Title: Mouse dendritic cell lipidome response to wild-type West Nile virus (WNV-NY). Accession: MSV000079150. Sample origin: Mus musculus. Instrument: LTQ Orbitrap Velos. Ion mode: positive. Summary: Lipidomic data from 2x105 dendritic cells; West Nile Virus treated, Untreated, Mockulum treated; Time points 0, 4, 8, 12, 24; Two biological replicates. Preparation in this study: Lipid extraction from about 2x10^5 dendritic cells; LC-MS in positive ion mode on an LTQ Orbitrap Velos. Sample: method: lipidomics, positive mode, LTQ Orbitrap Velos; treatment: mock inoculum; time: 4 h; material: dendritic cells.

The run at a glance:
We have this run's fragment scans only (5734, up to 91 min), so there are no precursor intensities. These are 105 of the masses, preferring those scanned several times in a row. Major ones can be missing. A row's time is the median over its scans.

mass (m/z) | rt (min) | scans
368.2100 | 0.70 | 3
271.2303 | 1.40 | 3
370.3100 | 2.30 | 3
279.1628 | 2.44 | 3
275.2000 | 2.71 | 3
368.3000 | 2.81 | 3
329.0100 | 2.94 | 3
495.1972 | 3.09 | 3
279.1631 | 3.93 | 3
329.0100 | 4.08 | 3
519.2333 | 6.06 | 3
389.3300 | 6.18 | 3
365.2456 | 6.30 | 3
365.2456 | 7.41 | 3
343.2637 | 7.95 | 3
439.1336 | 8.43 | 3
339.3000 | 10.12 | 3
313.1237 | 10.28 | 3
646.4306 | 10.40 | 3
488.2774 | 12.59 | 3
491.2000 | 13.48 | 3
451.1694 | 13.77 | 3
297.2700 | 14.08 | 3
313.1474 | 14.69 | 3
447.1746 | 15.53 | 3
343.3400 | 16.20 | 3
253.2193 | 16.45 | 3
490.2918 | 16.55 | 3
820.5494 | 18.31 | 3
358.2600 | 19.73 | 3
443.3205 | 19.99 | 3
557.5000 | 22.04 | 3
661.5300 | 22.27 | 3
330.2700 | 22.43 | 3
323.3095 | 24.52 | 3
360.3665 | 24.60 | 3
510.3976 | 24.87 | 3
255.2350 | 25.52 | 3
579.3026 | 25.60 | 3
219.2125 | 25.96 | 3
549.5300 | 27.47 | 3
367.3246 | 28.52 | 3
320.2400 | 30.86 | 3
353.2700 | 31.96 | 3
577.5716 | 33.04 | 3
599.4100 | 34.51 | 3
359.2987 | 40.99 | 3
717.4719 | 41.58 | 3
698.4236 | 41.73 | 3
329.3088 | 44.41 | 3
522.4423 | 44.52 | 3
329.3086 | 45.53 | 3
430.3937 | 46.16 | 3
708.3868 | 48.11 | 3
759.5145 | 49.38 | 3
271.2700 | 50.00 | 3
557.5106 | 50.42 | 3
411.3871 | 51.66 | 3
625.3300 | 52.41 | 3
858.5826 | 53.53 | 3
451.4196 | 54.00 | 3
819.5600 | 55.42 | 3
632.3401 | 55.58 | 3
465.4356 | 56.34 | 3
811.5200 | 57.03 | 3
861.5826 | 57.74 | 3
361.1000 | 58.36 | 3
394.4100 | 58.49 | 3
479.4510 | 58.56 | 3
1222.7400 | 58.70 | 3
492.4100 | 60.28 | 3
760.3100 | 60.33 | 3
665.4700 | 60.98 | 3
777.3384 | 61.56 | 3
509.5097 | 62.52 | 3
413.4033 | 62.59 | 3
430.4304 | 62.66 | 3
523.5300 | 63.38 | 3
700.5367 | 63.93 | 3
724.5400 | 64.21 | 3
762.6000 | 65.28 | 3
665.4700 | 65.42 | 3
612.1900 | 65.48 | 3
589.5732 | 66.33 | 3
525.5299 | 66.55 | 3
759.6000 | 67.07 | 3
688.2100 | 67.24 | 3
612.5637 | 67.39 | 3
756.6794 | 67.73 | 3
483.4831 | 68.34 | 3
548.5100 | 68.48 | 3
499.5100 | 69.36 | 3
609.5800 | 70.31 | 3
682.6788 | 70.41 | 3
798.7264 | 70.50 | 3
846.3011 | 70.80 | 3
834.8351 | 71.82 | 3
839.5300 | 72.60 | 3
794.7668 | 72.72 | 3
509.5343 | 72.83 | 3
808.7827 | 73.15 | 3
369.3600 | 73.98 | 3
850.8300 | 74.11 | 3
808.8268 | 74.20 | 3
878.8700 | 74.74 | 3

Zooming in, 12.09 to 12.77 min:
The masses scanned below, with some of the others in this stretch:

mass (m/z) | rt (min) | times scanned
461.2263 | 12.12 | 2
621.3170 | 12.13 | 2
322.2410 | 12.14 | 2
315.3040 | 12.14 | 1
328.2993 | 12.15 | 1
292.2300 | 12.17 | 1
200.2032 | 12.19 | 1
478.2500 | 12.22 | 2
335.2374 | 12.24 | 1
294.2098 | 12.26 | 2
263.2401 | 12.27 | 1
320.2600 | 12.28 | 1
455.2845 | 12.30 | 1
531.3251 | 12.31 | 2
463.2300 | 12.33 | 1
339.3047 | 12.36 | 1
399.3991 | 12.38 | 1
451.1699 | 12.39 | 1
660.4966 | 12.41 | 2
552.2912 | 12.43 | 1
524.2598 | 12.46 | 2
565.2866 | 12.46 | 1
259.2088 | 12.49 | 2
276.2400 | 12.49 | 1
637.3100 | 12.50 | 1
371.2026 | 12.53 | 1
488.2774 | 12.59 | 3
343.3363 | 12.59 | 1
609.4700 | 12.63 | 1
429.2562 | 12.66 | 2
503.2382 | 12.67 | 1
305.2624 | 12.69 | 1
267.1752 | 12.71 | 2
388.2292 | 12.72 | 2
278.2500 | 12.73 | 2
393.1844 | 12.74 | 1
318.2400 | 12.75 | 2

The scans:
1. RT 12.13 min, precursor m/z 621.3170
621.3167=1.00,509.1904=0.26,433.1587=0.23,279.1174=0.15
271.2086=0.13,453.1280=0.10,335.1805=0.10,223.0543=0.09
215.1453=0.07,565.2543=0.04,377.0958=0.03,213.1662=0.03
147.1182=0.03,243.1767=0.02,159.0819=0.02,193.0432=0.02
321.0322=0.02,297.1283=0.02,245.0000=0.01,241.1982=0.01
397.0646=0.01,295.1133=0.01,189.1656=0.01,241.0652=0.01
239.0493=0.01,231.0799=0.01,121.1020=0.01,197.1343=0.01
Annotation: C33H51O7P2+; most likely C33H50O7P2 as [M+H]+. No structure assigned.
Peak assignments: 147.1182 = C11H15+; 159.0819 = C11H11O+; 189.1656 = C14H21+; 213.1662 = C16H21+; 215.1453 = C15H19O+; 223.0543 = C11H12O3P+; 241.0652 = C11H14O4P+; 241.1982 = C18H25+; 243.1767 = C17H23O+; 245.0000 = C5H11O7P2+; 271.2086 = C19H27O+; 279.1174 = C15H20O3P+; 297.1283 = C15H22O4P+; 321.0322 = C11H15O7P2+; 377.0958 = C15H23O7P2+; 397.0646 = C17H19O7P2+; 433.1587 = C19H31O7P2+; 453.1280 = C21H27O7P2+; 509.1904 = C25H35O7P2+; 565.2543 = C29H43O7P2+; 621.3167 = C33H51O7P2+ (precursor)

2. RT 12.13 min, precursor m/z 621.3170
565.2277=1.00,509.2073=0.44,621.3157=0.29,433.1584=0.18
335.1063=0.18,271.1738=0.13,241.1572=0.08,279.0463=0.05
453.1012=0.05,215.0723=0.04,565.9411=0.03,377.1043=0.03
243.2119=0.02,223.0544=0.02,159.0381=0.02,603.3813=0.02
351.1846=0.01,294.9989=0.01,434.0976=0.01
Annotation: Ion formula C33H51O7P2+; adduct and structure open. A better scan would help confirm this. Much of the strong signal is not assigned to this ion.

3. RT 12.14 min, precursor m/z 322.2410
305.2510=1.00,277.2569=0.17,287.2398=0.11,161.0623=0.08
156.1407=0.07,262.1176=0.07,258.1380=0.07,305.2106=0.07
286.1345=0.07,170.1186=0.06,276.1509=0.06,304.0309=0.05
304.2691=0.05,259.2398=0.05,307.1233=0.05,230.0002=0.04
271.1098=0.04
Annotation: Ion formula C19H32NO3+; adduct and structure open. A better scan would help confirm this.

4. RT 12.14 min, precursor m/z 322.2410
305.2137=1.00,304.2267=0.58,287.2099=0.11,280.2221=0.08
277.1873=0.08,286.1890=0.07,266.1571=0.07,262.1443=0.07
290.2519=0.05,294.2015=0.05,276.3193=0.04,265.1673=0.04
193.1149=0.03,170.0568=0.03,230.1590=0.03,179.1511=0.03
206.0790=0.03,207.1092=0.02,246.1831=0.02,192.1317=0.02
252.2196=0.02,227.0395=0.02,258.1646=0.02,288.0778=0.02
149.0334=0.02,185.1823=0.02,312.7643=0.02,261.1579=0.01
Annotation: Ion formula C19H32NO3+; adduct and structure open.
Peak assignments: 305.2137 = C19H29O3+

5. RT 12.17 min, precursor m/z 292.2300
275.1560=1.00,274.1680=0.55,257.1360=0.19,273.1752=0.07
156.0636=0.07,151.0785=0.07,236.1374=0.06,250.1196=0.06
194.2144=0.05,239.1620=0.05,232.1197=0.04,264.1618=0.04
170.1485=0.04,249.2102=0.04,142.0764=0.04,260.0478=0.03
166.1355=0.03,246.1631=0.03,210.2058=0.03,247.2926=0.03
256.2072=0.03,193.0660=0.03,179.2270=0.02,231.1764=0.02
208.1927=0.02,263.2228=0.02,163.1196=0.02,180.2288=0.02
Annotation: Best ion formula, uncertain: C18H30NO2+. Much of the strong signal is not assigned to this ion.

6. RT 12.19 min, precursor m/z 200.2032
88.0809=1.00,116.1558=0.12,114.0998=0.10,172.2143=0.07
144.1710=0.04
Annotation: Ion formula C12H26NO+; adduct and structure open. Much of the strong signal is not assigned to this ion.

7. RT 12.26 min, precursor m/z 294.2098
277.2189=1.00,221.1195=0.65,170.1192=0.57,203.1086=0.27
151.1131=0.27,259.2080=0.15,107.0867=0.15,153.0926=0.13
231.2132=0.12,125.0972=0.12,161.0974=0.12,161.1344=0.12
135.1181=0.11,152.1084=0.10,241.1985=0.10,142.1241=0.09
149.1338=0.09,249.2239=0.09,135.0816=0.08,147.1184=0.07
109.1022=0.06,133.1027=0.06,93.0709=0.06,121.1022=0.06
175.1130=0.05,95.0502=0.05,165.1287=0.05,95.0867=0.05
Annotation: By mass alone: 161.1344 C12H17+, 149.1338 C11H17+, 147.1184 C11H15+, 133.1027 C10H13+, 93.0709 C7H9+. No formula scored well. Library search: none.

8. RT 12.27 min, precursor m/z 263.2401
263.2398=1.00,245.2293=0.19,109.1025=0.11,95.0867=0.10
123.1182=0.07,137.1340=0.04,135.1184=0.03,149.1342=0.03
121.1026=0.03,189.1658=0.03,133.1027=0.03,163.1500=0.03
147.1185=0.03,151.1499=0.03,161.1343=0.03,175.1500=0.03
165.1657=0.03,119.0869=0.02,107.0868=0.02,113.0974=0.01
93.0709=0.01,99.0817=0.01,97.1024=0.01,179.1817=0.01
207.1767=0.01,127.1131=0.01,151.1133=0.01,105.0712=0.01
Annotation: Ion formula C18H31O+; adduct and structure open.
Peak assignments: 93.0709 = C7H9+; 95.0867 = C7H11+; 97.1024 = C7H13+; 99.0817 = C6H11O+; 105.0712 = C8H9+; 107.0868 = C8H11+; 109.1025 = C8H13+; 113.0974 = C7H13O+; 119.0869 = C9H11+; 121.1026 = C9H13+; 123.1182 = C9H15+; 127.1131 = C8H15O+; 133.1027 = C10H13+; 135.1184 = C10H15+; 137.1340 = C10H17+; 147.1185 = C11H15+; 149.1342 = C11H17+; 151.1133 = C10H15O+; 151.1499 = C11H19+; 161.1343 = C12H17+; 163.1500 = C12H19+; 165.1657 = C12H21+; 175.1500 = C13H19+; 179.1817 = C13H23+; 189.1658 = C14H21+; 207.1767 = C14H23O+; 245.2293 = C18H29+; 263.2398 = C18H31O+ (precursor)

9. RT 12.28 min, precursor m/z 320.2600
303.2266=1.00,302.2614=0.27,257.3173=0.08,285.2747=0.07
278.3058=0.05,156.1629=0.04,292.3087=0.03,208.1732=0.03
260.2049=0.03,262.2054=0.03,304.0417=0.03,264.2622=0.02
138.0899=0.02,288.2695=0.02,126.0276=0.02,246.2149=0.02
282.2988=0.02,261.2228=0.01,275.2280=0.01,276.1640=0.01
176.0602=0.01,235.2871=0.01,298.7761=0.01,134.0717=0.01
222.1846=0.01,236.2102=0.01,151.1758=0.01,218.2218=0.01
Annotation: Best ion formula, uncertain: C20H34NO2+. A better scan would help confirm this. Much of the strong signal is not assigned to this ion.

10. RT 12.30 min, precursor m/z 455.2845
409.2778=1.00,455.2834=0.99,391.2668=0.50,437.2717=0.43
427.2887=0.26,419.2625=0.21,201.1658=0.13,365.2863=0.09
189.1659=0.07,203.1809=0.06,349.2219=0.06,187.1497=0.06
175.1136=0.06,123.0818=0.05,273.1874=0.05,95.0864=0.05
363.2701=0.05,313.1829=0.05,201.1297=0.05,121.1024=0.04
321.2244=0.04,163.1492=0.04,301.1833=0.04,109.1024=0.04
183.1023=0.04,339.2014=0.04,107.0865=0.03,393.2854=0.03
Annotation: Best ion formula, uncertain: C28H39O5+.
Peak assignments: 95.0864 = C7H11+; 121.1024 = C9H13+; 123.0818 = C8H11O+; 175.1136 = C12H15O+; 187.1497 = C14H19+; 189.1659 = C14H21+; 201.1297 = C14H17O+; 201.1658 = C15H21+; 203.1809 = C15H23+; 273.1874 = C18H25O2+; 313.1829 = C20H25O3+; 321.2244 = C23H29O+; 349.2219 = C24H29O2+; 363.2701 = C26H35O+; 365.2863 = C26H37O+; 391.2668 = C27H35O2+; 409.2778 = C27H37O3+; 419.2625 = C28H35O3+; 427.2887 = C27H39O4+; 437.2717 = C28H37O4+; 455.2834 = C28H39O5+ (precursor)

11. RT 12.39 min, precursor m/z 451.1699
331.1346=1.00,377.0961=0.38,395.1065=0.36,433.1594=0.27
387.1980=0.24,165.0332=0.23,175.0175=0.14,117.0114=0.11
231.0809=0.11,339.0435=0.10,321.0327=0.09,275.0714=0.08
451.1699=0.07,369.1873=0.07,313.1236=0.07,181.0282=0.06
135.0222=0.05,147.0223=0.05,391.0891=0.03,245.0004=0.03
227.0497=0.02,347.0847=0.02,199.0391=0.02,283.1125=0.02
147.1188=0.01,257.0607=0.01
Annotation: Precursor loses H2O to 433.1594, C4H8 to 395.1065. No formula scored well. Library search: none.

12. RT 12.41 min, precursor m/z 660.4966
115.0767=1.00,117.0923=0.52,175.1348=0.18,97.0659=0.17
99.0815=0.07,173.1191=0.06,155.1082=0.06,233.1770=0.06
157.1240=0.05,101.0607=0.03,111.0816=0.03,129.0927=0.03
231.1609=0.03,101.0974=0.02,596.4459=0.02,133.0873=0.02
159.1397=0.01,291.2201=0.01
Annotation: Best ion formula, uncertain: C32H70NO12+.
Peak assignments: 97.0659 = C6H9O+; 99.0815 = C6H11O+; 115.0767 = C6H11O2+; 117.0923 = C6H13O2+; 155.1082 = C9H15O2+; 157.1240 = C9H17O2+; 173.1191 = C9H17O3+; 175.1348 = C9H19O3+; 233.1770 = C12H25O4+

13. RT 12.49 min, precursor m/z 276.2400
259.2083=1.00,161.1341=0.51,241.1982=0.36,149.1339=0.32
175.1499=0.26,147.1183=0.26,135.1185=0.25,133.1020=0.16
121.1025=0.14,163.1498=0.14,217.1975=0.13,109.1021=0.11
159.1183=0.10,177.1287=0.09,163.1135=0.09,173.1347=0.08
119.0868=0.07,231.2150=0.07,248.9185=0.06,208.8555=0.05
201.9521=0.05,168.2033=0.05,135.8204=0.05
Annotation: By mass alone: 109.1021 C8H13+. No formula scored well. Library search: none.

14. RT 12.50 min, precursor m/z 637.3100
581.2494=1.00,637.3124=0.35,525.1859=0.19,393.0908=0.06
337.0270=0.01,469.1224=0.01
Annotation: Precursor loses C4H8 to 581.2494. Tentative formulas, best first: C29H49O15+, score 0.47. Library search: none.

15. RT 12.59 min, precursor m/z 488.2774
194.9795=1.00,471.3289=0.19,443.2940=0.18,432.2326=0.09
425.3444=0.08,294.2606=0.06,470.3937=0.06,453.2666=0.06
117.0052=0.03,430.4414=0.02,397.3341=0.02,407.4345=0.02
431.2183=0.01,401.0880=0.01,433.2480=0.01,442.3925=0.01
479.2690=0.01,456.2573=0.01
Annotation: Tentative formulas, best first: C22H44NNaO7P+, score 0.15. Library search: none.

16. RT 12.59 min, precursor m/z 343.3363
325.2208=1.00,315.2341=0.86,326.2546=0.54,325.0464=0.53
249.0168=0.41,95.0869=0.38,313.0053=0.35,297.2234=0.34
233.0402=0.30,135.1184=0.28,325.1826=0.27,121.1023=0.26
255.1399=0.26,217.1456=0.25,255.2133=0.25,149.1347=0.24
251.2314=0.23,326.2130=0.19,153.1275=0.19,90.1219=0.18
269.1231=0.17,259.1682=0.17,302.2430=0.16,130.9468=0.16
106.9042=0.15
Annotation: By mass alone: 149.1347 C11H17+, 135.1184 C10H15+, 121.1023 C9H13+, 95.0869 C7H11+. No formula scored well. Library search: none.

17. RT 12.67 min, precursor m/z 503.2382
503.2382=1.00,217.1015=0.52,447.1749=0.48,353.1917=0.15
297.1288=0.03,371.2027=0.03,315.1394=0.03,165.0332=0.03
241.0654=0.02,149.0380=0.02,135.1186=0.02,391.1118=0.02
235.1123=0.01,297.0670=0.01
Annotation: Precursor loses C4H8 to 447.1749. Tentative formulas, best first: C31H36O4P+, score 0.74; C24H41O7P2+, score 0.15. The first would be C31H35O4P as [M+H]+. Assuming C31H36O4P+: fragment formulas: 447.1749 C27H28O4P+, 217.1015 C10H18O3P+, 165.0332 C5H10O4P+. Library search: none.

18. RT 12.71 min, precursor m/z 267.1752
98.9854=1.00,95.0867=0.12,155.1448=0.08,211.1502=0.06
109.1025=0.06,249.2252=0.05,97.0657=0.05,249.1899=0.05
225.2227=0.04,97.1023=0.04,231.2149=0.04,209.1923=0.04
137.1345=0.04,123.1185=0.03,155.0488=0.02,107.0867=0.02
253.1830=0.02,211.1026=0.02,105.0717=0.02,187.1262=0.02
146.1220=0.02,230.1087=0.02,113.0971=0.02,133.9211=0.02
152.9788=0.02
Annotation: C12H28O4P+; most likely C12H27O4P as [M+H]+. No structure assigned.
Peak assignments: 95.0867 = C7H11+; 97.0657 = C6H9O+; 98.9854 = H4O4P+; 109.1025 = C8H13+; 155.1448 = C10H19O+
Candidates for C12H27O4P [M+H]+, with the chance of each: 0.17 Tributyl phosphate, CCCCOP(=O)(OCCCC)OCCCC; 0.03 Triisobutyl phosphate, CC(C)COP(=O)(OCC(C)C)OCC(C)C; 0.80 not listed

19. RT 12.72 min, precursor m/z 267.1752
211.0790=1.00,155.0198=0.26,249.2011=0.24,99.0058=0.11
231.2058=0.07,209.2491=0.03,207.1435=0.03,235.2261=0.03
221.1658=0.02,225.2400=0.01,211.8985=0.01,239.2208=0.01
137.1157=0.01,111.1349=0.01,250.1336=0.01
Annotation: Best ion formula, uncertain: C12H28O4P+. A better scan would help confirm this. Much of the strong signal is not assigned to this ion.

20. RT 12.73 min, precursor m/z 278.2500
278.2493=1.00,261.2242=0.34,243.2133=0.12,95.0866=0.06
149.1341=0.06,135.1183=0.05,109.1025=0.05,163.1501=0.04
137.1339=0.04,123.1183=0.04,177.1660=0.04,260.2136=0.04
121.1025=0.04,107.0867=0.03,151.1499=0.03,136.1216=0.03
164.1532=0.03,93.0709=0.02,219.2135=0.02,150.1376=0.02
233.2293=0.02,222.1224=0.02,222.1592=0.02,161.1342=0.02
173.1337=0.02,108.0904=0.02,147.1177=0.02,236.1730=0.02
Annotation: Ion formula C18H32NO+; adduct and structure open.
Peak assignments: 93.0709 = C7H9+; 95.0866 = C7H11+; 107.0867 = C8H11+; 109.1025 = C8H13+; 121.1025 = C9H13+; 123.1183 = C9H15+; 135.1183 = C10H15+; 137.1339 = C10H17+; 147.1177 = C11H15+; 149.1341 = C11H17+; 151.1499 = C11H19+; 161.1342 = C12H17+; 163.1501 = C12H19+; 177.1660 = C13H21+; 219.2135 = C16H27+; 233.2293 = C17H29+; 243.2133 = C18H27+; 261.2242 = C18H29O+; 278.2493 = C18H32NO+ (precursor)

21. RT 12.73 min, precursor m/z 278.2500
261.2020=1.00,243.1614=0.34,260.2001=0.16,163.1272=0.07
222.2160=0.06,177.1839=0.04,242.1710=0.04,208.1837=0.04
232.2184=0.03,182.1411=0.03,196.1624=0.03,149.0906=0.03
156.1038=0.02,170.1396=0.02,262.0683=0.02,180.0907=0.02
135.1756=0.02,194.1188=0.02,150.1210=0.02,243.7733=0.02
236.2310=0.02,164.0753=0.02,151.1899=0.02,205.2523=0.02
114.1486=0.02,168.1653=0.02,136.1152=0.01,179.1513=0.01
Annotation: Ion formula C18H32NO+; adduct and structure open. A better scan would help confirm this. Much of the strong signal is not assigned to this ion.

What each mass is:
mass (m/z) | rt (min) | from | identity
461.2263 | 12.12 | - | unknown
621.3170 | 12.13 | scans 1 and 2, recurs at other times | probably C33H50O7P2 [M+H]+ (perhaps background, or a peak's tail)
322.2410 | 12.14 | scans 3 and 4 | probably C19H32NO3+
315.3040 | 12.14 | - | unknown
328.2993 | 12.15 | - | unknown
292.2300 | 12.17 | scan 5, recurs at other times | tentatively C18H30NO2+ (the spectrum may be mixed) (perhaps background, or a peak's tail)
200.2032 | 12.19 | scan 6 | probably C12H26NO+ (the spectrum may be mixed)
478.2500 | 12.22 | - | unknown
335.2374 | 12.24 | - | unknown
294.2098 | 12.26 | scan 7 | unknown
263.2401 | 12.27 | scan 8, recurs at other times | C18H31O+ (perhaps background, or a peak's tail)
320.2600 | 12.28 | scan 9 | tentatively C20H34NO2+ (the spectrum may be mixed)
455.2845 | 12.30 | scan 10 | tentatively C28H39O5+
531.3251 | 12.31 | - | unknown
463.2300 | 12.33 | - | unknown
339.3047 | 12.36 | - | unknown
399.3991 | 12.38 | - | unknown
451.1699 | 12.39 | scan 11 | unknown
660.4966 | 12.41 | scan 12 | tentatively C32H70NO12+
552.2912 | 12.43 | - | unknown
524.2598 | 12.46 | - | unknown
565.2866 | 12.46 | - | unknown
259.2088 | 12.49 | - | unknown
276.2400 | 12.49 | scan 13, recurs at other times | unknown (perhaps background, or a peak's tail)
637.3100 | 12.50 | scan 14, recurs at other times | unknown (perhaps background, or a peak's tail)
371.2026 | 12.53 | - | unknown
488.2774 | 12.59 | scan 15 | unknown
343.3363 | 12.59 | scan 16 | unknown
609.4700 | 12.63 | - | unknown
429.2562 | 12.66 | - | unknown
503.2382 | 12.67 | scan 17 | unknown
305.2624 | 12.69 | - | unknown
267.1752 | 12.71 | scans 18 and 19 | probably C12H27O4P [M+H]+
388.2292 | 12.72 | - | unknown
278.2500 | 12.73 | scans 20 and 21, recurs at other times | C18H32NO+ (perhaps background, or a peak's tail)
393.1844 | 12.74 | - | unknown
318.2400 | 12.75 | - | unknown